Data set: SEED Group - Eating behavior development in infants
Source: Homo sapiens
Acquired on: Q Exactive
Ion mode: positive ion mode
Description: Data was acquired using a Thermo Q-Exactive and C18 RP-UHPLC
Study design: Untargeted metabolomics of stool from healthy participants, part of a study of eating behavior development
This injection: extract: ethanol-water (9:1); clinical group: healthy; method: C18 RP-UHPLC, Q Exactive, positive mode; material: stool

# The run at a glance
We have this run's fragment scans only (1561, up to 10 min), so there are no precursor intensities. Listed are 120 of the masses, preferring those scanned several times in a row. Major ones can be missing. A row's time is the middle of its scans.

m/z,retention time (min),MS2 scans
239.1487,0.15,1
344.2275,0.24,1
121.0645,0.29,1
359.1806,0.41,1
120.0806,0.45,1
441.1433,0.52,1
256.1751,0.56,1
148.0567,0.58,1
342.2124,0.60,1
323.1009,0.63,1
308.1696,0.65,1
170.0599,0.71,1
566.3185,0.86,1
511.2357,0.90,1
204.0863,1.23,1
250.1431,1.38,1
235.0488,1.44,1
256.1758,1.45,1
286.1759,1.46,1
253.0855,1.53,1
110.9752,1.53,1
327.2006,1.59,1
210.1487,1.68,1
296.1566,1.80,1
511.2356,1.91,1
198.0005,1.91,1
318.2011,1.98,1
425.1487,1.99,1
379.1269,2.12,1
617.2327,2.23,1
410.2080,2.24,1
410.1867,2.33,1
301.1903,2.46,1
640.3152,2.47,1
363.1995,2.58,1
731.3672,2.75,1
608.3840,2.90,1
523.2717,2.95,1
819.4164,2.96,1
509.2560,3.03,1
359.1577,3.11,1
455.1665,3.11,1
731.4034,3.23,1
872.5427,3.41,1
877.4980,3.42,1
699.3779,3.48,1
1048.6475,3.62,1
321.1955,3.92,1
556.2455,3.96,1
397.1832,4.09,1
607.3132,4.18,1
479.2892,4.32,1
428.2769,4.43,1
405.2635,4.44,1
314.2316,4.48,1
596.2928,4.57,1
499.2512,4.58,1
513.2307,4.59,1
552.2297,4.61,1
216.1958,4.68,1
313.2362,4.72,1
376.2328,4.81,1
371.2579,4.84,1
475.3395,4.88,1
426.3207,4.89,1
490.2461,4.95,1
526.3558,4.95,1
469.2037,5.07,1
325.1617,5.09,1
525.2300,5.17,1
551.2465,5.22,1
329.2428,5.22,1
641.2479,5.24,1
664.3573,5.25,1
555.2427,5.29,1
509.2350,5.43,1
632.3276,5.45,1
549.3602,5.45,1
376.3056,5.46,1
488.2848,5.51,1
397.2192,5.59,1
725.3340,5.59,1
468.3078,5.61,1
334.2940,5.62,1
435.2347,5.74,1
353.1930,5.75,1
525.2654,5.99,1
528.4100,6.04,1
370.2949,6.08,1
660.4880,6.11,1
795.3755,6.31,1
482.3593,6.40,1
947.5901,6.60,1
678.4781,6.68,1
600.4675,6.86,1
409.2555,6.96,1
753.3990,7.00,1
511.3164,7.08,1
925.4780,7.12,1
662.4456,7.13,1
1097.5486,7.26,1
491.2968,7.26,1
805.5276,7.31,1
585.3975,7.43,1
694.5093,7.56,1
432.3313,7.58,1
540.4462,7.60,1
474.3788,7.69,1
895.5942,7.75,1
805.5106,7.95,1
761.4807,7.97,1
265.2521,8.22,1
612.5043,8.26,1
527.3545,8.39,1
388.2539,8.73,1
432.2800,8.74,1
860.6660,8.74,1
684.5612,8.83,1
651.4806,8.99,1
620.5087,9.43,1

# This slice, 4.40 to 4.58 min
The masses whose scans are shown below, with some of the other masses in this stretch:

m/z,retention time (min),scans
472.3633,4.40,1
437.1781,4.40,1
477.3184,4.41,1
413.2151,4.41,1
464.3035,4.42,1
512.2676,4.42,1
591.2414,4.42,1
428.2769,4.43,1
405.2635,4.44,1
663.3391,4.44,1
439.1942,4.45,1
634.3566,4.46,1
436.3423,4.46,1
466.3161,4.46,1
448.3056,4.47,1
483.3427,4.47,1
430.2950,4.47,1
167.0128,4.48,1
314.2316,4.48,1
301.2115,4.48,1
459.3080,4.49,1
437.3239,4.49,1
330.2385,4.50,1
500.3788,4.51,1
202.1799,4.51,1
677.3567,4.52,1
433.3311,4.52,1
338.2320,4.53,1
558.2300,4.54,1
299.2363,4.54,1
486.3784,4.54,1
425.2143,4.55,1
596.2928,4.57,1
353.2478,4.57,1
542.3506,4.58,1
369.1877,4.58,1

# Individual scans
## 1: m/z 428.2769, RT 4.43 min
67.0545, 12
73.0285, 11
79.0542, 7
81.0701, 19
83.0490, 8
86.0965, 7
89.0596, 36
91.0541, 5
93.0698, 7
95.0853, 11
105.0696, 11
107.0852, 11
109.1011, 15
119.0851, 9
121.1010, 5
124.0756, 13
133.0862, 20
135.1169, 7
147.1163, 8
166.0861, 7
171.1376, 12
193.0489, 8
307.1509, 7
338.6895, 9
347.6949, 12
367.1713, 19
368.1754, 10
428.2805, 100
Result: Small ions: 147.1163 C11H15+, 135.1169 C10H15+, 124.0756 C7H10NO+, 121.1010 C9H13+, 119.0851 C9H11+, 109.1011 C8H13+, 107.0852 C8H11+, 105.0696 C8H9+, 95.0853 C7H11+, 93.0698 C7H9+, 91.0541 C7H7+, 89.0596 C4H9O2+, 86.0965 C5H12N+, 83.0490 C5H7O+, 81.0701 C6H9+, 79.0542 C6H7+, 73.0285 C3H5O2+, 67.0545 C5H7+. Possible markers: 89.0596 (polyethylene glycol unit), 86.0965 (leucine or isoleucine immonium).

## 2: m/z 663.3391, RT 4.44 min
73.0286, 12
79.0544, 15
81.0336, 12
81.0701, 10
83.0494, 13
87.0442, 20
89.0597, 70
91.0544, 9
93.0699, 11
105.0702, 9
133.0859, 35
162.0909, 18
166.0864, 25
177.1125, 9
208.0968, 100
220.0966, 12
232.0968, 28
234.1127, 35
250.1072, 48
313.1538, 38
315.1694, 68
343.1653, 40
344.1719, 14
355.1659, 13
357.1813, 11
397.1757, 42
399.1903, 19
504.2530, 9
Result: Small ions: 105.0702 C8H9+, 93.0699 C7H9+, 91.0544 C7H7+, 89.0597 C4H9O2+, 87.0442 C4H7O2+, 83.0494 C5H7O+, 81.0701 C6H9+, 81.0336 C5H5O+, 79.0544 C6H7+, 73.0286 C3H5O2+. Possible markers: 89.0597 (polyethylene glycol unit).

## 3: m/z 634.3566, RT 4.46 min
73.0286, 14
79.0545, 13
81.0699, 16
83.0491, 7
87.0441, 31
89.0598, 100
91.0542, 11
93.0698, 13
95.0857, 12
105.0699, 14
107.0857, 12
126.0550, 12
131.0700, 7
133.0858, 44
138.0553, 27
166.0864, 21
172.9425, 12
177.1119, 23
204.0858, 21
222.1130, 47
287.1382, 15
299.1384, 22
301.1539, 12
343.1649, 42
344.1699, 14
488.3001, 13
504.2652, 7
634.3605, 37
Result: C32H53NNaO10+; most likely C32H53NO10 as [M+Na]+. No structure assigned. Class: Steroids and steroid derivatives. Another ion of the same compound would help confirm this.
Assigned peaks: 634.3605 C32H53NNaO10+ (precursor) | 222.1130 C12H16NO3+ | 204.0858 C8H14NO5+ | 177.1119 C8H17O4+ | 166.0864 C9H12NO2+ | 138.0553 C7H8NO2+ | 131.0700 C6H11O3+ | 126.0550 C6H8NO2+ | 107.0857 C8H11+ | 105.0699 C8H9+ | 95.0857 C7H11+ | 93.0698 C7H9+ | 91.0542 C7H7+ | 89.0598 C4H9O2+ | 87.0441 C4H7O2+ | 83.0491 C5H7O+ | 81.0699 C6H9+ | 79.0545 C6H7+ | 73.0286 C3H5O2+

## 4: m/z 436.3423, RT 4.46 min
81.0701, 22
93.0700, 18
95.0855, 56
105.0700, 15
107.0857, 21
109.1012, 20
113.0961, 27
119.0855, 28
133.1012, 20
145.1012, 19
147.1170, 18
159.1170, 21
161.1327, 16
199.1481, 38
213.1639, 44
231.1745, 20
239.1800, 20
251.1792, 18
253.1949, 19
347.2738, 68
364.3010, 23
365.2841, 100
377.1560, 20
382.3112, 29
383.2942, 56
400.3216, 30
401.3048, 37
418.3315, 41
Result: Ion formula C26H46NO4+; adduct and structure open. Class: Steroids and steroid derivatives.
Assigned peaks: 418.3315 C26H44NO3+ (loss of H2O) | 401.3048 C26H41O3+ (loss of H2O + NH3) | 400.3216 C26H42NO2+ (loss of 2 H2O) | 383.2942 C26H39O2+ (loss of 2 H2O + NH3) | 382.3112 C26H40NO+ (loss of 3 H2O) | 365.2841 C26H37O+ | 364.3010 C26H38N+ | 347.2738 C26H35+ | 239.1800 C18H23+ | 231.1745 C16H23O+ | 213.1639 C16H21+ | 199.1481 C15H19+ | 161.1327 C12H17+ | 159.1170 C12H15+ | 147.1170 C11H15+ | 145.1012 C11H13+ | 119.0855 C9H11+ | 113.0961 C7H13O+ | 109.1012 C8H13+ | 107.0857 C8H11+ | 105.0700 C8H9+ | 95.0855 C7H11+ | 93.0700 C7H9+ | 81.0701 C6H9+
Possible structures for C26H45NO4 [M+H]+ (probability): 0.06 CC(CCC(=O)CCN)C1CCC2C3C(O)CC4CC(O)CCC4(C)C3CC(O)C12C | 0.04 CC(N)C(=O)CCC(C)C1CCC2C3C(O)CC4CC(O)CCC4(C)C3CC(O)C12C | 0.90 not listed

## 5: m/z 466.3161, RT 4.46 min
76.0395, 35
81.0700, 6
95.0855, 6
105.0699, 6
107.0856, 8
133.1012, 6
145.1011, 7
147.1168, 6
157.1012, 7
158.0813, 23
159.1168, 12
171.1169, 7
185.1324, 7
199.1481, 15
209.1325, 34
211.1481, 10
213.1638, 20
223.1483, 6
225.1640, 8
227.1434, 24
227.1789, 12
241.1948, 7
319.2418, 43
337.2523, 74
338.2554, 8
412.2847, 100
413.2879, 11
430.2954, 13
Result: Putatively glycocholic acid (C26H43NO6, [M+H]+): CC(CCC(=O)NCC(=O)O)C1CCC2C3C(O)CC4CC(O)CCC4(C)C3CC(O)C12C.
Assigned peaks: 430.2954 C26H40NO4+ (loss of 2 H2O) | 412.2847 C26H38NO3+ (loss of 3 H2O) | 337.2523 C24H33O+ | 319.2418 C24H31+ | 241.1948 C18H25+ | 227.1789 C17H23+ | 227.1434 C16H19O+ | 225.1640 C17H21+ | 223.1483 C17H19+ | 213.1638 C16H21+ | 211.1481 C16H19+ | 209.1325 C16H17+ | 199.1481 C15H19+ | 185.1324 C14H17+ | 171.1169 C13H15+ | 159.1168 C12H15+ | 158.0813 C7H12NO3+ (*C(C)CCC(=O)NCC(=O)O) | 157.1012 C12H13+ | 147.1168 C11H15+ | 145.1011 C11H13+ | 107.0856 C8H11+ | 105.0699 C8H9+ | 95.0855 C7H11+ | 81.0700 C6H9+ | 76.0395 C2H6NO2+

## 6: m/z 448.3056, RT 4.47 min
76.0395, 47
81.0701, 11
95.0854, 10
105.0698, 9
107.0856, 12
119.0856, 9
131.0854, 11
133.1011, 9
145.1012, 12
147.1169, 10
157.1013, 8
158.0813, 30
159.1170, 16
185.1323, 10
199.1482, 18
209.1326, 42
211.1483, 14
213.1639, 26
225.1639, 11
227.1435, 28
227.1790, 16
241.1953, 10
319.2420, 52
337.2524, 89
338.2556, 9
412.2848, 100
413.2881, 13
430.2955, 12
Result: Appears at about the same time as scan 5, and together they fit one molecule, C26H43NO6, as [M+H]+ there and [M+H-H2O]+ here. Putatively glycocholic acid (C26H43NO6, [M+H-H2O]+): CC(CCC(=O)NCC(=O)O)C1CCC2C3C(O)CC4CC(O)CCC4(C)C3CC(O)C12C. Belongs to Lipids and lipid-like molecules / Steroids and steroid derivatives.
Assigned peaks: 430.2955 C26H40NO4+ (loss of H2O) | 412.2848 C26H38NO3+ (loss of 2 H2O) | 337.2524 C24H33O+ | 319.2420 C24H31+ | 241.1953 C18H25+ | 227.1790 C17H23+ | 227.1435 C16H19O+ | 225.1639 C17H21+ | 213.1639 C16H21+ | 211.1483 C16H19+ | 209.1326 C16H17+ | 199.1482 C15H19+ | 185.1323 C14H17+ | 159.1170 C12H15+ | 158.0813 C7H12NO3+ (*C(C)CCC(=O)NCC(=O)O) | 157.1013 C12H13+ | 147.1169 C11H15+ | 145.1012 C11H13+ | 131.0854 C10H11+ | 119.0856 C9H11+ | 107.0856 C8H11+ | 105.0698 C8H9+ | 95.0854 C7H11+ | 81.0701 C6H9+ | 76.0395 C2H6NO2+

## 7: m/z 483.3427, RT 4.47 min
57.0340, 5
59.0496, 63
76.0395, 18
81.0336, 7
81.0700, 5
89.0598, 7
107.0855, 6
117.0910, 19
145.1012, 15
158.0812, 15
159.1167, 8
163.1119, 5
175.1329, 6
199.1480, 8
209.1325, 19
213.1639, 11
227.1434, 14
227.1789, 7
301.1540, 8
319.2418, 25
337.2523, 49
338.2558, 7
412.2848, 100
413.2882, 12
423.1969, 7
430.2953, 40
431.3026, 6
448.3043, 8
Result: Elutes with scan 5, and together they fit one molecule, C26H43NO6, as [M+H]+ there and [M+NH4]+ here. Tentative: glycocholic acid (C26H43NO6, [M+NH4]+), CC(CCC(=O)NCC(=O)O)C1CCC2C3C(O)CC4CC(O)CCC4(C)C3CC(O)C12C, or a close isomer.
Assigned peaks: 430.2953 C26H40NO4+ (loss of 2 H2O + NH3) | 412.2848 C26H38NO3+ | 337.2523 C24H33O+ | 319.2418 C24H31+ | 227.1789 C17H23+ | 227.1434 C16H19O+ | 213.1639 C16H21+ | 209.1325 C16H17+ | 199.1480 C15H19+ | 159.1167 C12H15+ | 158.0812 C7H12NO3+ | 145.1012 C11H13+ | 107.0855 C8H11+ | 81.0700 C6H9+ | 76.0395 C2H6NO2+

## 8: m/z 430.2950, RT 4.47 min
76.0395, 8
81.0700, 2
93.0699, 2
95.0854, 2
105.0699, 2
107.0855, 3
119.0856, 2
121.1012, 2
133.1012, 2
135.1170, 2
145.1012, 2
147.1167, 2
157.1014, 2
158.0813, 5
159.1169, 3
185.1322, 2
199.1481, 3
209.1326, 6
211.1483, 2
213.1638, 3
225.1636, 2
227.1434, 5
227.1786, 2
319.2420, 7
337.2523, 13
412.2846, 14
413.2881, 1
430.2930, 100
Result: Appears at about the same time as scan 5, and the two masses fit one molecule, C26H43NO6, as [M+H]+ there and [M+H-2H2O]+ here. That would make the ion C26H40NO4+.
Assigned peaks: 430.2930 C26H40NO4+ (precursor) | 412.2846 C26H38NO3+ (loss of H2O) | 337.2523 C24H33O+ (loss of C2H7NO3) | 319.2420 C24H31+ | 227.1786 C17H23+ | 227.1434 C16H19O+ | 225.1636 C17H21+ | 213.1638 C16H21+ | 211.1483 C16H19+ | 209.1326 C16H17+ | 199.1481 C15H19+ | 185.1322 C14H17+ | 159.1169 C12H15+ | 158.0813 C7H12NO3+ | 157.1014 C12H13+ | 147.1167 C11H15+ | 145.1012 C11H13+ | 135.1170 C10H15+ | 121.1012 C9H13+ | 119.0856 C9H11+ | 107.0855 C8H11+ | 105.0699 C8H9+ | 95.0854 C7H11+ | 93.0699 C7H9+ | 81.0700 C6H9+ | 76.0395 C2H6NO2+

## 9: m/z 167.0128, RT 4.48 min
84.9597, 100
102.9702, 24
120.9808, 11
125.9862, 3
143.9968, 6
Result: Reads as inorganic or metal-containing ion.

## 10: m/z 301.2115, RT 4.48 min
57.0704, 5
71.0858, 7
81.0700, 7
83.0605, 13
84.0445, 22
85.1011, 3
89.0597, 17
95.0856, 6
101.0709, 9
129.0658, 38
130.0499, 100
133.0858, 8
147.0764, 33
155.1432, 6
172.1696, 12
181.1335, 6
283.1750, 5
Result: C15H28N2O4, seen as [M+H]+. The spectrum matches Gln-C10:0, CCCCCCCCCC(=O)NC(CCC(N)=O)C(=O)O (MSI level 2).
Assigned peaks: 172.1696 C10H22NO+ (*NC(=O)CCCCCCCCC) | 155.1432 C10H19O+ (*C(=O)CCCCCCCCC) | 147.0764 C5H11N2O3+ (*NC(CCC(N)=O)C(=O)O) | 130.0499 C5H8NO3+ (*C(CCC(N)=O)C(=O)O) | 129.0658 C5H9N2O2+ | 101.0709 C4H9N2O+ | 95.0856 C7H11+ | 85.1011 C6H13+ (*CCCCCC) | 84.0445 C4H6NO+ | 83.0605 C4H7N2+ | 81.0700 C6H9+ | 71.0858 C5H11+ (*CCCCC) | 57.0704 C4H9+ (*CCCC)

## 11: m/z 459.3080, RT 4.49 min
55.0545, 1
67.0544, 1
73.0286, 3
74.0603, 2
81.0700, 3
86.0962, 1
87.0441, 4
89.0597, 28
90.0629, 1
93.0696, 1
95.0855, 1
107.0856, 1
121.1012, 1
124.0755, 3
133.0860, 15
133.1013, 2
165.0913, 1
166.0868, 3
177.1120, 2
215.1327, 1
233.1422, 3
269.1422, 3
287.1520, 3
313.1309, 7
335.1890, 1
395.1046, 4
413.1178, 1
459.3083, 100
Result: Small ions: 166.0868 C9H12NO2+, 124.0755 C7H10NO+, 89.0597 C4H9O2+, 87.0441 C4H7O2+, 81.0700 C6H9+, 74.0603 C3H8NO+, 73.0286 C3H5O2+. Possible markers: 89.0597 (polyethylene glycol unit).

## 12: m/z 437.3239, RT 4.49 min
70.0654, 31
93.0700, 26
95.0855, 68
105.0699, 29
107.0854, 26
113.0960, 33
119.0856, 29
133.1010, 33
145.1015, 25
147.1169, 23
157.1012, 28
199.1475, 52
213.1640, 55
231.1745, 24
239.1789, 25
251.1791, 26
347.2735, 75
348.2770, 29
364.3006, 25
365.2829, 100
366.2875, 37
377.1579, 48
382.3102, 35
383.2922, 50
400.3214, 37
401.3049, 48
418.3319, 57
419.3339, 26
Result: Neutral losses: 3 H2O to 383.2922. Small ions: 157.1012 C12H13+, 147.1169 C11H15+, 145.1015 C11H13+, 119.0856 C9H11+, 113.0960 C7H13O+, 107.0854 C8H11+, 105.0699 C8H9+, 95.0855 C7H11+, 93.0700 C7H9+, 70.0654 C4H8N+. Possible markers: 70.0654 (proline immonium).

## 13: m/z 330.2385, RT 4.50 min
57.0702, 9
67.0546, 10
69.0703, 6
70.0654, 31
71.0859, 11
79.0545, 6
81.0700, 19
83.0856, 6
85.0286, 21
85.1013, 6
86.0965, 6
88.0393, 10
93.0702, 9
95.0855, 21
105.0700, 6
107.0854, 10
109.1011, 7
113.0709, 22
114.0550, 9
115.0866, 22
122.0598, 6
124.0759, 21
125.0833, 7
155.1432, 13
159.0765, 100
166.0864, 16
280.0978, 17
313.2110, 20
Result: C16H32N3O4+; most likely C16H31N3O4 as [M+H]+. No structure assigned. Class: Carboxylic acids and derivatives.
Assigned peaks: 313.2110 C16H29N2O4+ (loss of NH3) | 166.0864 C9H12NO2+ | 159.0765 C6H11N2O3+ | 155.1432 C10H19O+ | 124.0759 C7H10NO+ | 122.0598 C7H8NO+ | 115.0866 C5H11N2O+ | 114.0550 C5H8NO2+ | 113.0709 C5H9N2O+ | 109.1011 C8H13+ | 107.0854 C8H11+ | 105.0700 C8H9+ | 95.0855 C7H11+ | 93.0702 C7H9+ | 88.0393 C3H6NO2+ | 86.0965 C5H12N+ | 85.1013 C6H13+ | 85.0286 C4H5O2+ | 83.0856 C6H11+ | 81.0700 C6H9+ | 79.0545 C6H7+ | 71.0859 C5H11+ | 70.0654 C4H8N+ | 69.0703 C5H9+ | 67.0546 C5H7+ | 57.0702 C4H9+
Possible structures for C16H31N3O4 [M+H]+ (probability): 0.22 5-(carbamoylamino)-2-(decanoylamino)pentanoic acid, CCCCCCCCCC(=O)NC(CCCNC(N)=O)C(=O)O (in silico) | 0.78 not listed

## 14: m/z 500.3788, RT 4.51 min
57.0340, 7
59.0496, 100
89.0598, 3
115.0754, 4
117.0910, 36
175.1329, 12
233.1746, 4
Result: [M+NH4]+ of C24H50O9, probably PPG (8), CC(O)COC(C)COC(C)COC(C)COC(C)COC(C)COC(C)COC(C)CO.
Assigned peaks: 233.1746 C12H25O4+ | 175.1329 C9H19O3+ | 117.0910 C6H13O2+ | 59.0496 C3H7O+ | 57.0340 C3H5O+
Possible structures for C24H50O9 [M+NH4]+ (probability): 0.72 PPG (8), CC(O)COC(C)COC(C)COC(C)COC(C)COC(C)COC(C)COC(C)CO | 0.06 CC(O)COC(C)COC(C)COC(C)COCC(C)OCC(C)OCC(C)OCC(C)O | 0.22 not listed

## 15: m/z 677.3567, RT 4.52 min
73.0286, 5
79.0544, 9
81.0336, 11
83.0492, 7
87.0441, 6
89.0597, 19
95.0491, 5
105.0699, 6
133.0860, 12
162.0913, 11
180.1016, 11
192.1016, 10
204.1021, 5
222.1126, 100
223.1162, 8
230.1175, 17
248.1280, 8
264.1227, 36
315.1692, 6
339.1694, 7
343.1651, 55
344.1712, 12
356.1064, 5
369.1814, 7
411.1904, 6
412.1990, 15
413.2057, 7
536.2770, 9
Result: Small ions: 105.0699 C8H9+, 95.0491 C6H7O+, 89.0597 C4H9O2+, 87.0441 C4H7O2+, 83.0492 C5H7O+, 81.0336 C5H5O+, 79.0544 C6H7+, 73.0286 C3H5O2+. Possible markers: 89.0597 (polyethylene glycol unit).

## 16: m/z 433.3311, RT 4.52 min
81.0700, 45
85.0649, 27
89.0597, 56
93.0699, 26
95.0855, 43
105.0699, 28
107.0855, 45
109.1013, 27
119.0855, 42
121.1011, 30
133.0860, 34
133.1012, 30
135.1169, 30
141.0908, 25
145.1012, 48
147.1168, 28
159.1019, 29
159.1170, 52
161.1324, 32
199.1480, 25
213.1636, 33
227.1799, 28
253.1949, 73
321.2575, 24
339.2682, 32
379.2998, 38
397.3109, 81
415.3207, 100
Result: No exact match. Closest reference: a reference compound, CC(CCC(O)CCO)C1CCC2C3C(O)CC4CC(O)CCC4(C)C3CC(O)C12C ([M+H-2H2O]+ 403.3207), shifted by +30.0106 (+CH2O). That gives C27H45O4+. The link is tentative.
Assigned peaks: 415.3207 C27H43O3+ (loss of H2O) | 397.3109 C27H41O2+ (loss of 2 H2O) | 379.2998 C27H39O+ (loss of 3 H2O) | 227.1799 C17H23+ | 213.1636 C16H21+ | 199.1480 C15H19+ | 161.1324 C12H17+ | 159.1170 C12H15+ | 147.1168 C11H15+ | 145.1012 C11H13+ | 135.1169 C10H15+ | 121.1011 C9H13+ | 119.0855 C9H11+ | 109.1013 C8H13+ | 107.0855 C8H11+ | 105.0699 C8H9+ | 95.0855 C7H11+

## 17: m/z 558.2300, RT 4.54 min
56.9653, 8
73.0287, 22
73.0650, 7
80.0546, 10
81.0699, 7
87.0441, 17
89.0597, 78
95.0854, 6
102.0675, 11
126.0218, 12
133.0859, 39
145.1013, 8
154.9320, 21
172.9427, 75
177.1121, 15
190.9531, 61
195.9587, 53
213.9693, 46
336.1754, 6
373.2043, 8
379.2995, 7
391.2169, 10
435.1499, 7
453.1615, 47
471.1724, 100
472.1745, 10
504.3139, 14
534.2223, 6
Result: Small ions: 145.1013 C11H13+, 95.0854 C7H11+, 89.0597 C4H9O2+, 87.0441 C4H7O2+, 81.0699 C6H9+, 73.0650 C4H9O+, 73.0287 C3H5O2+. Possible markers: 89.0597 (polyethylene glycol unit).

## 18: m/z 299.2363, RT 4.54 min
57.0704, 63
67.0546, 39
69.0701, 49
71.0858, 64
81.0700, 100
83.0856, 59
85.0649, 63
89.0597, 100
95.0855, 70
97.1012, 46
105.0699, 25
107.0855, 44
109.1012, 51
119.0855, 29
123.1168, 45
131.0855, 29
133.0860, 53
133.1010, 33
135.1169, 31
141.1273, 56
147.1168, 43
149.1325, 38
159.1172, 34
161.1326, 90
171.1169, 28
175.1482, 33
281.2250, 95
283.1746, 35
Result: Tentative composition C21H31O+.
Assigned peaks: 281.2250 C21H29+ (loss of H2O) | 175.1482 C13H19+ | 171.1169 C13H15+ | 161.1326 C12H17+ | 159.1172 C12H15+ | 149.1325 C11H17+ | 147.1168 C11H15+ | 141.1273 C9H17O+ | 135.1169 C10H15+ | 131.0855 C10H11+ | 123.1168 C9H15+ | 119.0855 C9H11+ | 109.1012 C8H13+ | 107.0855 C8H11+ | 105.0699 C8H9+ | 97.1012 C7H13+ | 95.0855 C7H11+ | 85.0649 C5H9O+ | 83.0856 C6H11+ | 81.0700 C6H9+ | 71.0858 C5H11+ | 69.0701 C5H9+ | 67.0546 C5H7+ | 57.0704 C4H9+
Possible structures (probability): 0.25 5beta-pregnan-3,20-dione, CC(=O)C1CCC2C3CCC4CC(=O)CCC4(C)C3CCC12C as [M+H-H2O]+ | 0.13 CC(=O)C1CCC2C3C=CC4=CCCCC4(C)C3CCC12C as [M+H]+ | 0.08 C=C1CCCCC1=CC=C1CCCC2(C)C(C(C)=O)CCC12 as [M+H]+ | 0.54 not listed

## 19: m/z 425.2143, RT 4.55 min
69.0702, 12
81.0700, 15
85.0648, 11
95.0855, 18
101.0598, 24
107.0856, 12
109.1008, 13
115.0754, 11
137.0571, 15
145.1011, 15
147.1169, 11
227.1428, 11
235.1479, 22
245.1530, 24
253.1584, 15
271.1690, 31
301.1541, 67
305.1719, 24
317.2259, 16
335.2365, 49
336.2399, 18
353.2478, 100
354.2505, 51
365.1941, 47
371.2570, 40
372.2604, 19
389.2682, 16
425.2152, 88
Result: C20H34NaO8+; most likely C20H34O8 as [M+Na]+. No structure assigned.

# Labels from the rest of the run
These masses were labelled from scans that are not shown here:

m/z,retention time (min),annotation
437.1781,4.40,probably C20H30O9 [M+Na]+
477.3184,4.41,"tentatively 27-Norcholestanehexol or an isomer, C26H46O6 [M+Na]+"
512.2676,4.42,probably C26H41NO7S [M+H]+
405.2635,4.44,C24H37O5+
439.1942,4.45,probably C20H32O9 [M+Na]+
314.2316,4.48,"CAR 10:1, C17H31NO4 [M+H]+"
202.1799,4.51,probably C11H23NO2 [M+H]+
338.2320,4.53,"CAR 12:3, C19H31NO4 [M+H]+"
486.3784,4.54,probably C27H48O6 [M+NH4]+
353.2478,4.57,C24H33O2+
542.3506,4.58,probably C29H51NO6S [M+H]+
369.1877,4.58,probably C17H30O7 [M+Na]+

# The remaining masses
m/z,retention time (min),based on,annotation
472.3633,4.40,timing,probably [M+NH4]+ of the molecule that gives 477.3184 (tentatively 27-Norcholestanehexol or an isomer)
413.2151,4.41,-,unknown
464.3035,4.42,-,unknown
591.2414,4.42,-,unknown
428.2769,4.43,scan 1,unknown
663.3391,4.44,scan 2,unknown
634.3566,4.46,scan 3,probably C32H53NO10 [M+Na]+
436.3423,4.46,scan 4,C26H46NO4+
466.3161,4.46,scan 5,"putatively glycocholic acid, C26H43NO6 [M+H]+"
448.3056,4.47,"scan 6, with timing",probably [M+H-H2O]+ of the molecule that gives 466.3161 (putatively glycocholic acid)
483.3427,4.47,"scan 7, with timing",probably [M+NH4]+ of the molecule that gives 466.3161 (putatively glycocholic acid)
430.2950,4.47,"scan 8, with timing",probably [M+H-2H2O]+ of the molecule that gives 466.3161 (putatively glycocholic acid)
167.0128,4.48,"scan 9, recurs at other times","probably an inorganic or metal-containing ion (perhaps background, or a peak's tail)"
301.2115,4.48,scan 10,"putatively Gln-C10:0, C15H28N2O4 [M+H]+"
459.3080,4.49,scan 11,unknown
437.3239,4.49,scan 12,unknown
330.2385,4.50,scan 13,probably C16H31N3O4 [M+H]+
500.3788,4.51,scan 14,"likely PPG (8), C24H50O9 [M+NH4]+, usually a lab contaminant"
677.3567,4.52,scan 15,unknown
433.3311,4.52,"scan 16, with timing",probably [M+H-2H2O]+ of the molecule that gives 486.3784 (C27H48O6)
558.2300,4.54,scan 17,unknown
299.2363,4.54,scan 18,tentatively C21H31O+
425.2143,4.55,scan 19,probably C20H34O8 [M+Na]+
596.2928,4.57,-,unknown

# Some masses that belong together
- At 4.41 min, 2 masses probably come from one molecule, tentatively 27-Norcholestanehexol or an isomer (C26H46O6): 477.3184 [M+Na]+ and 472.3633 [M+NH4]+.
- At 4.46 min, 4 masses probably come from one molecule, putatively glycocholic acid (C26H43NO6): 466.3161 [M+H]+, 483.3427 [M+NH4]+, 448.3056 [M+H-H2O]+ and 430.2950 [M+H-2H2O]+.
- At 4.54 min, 2 masses probably come from one molecule, C27H48O6: 486.3784 [M+NH4]+ and 433.3311 [M+H-2H2O]+.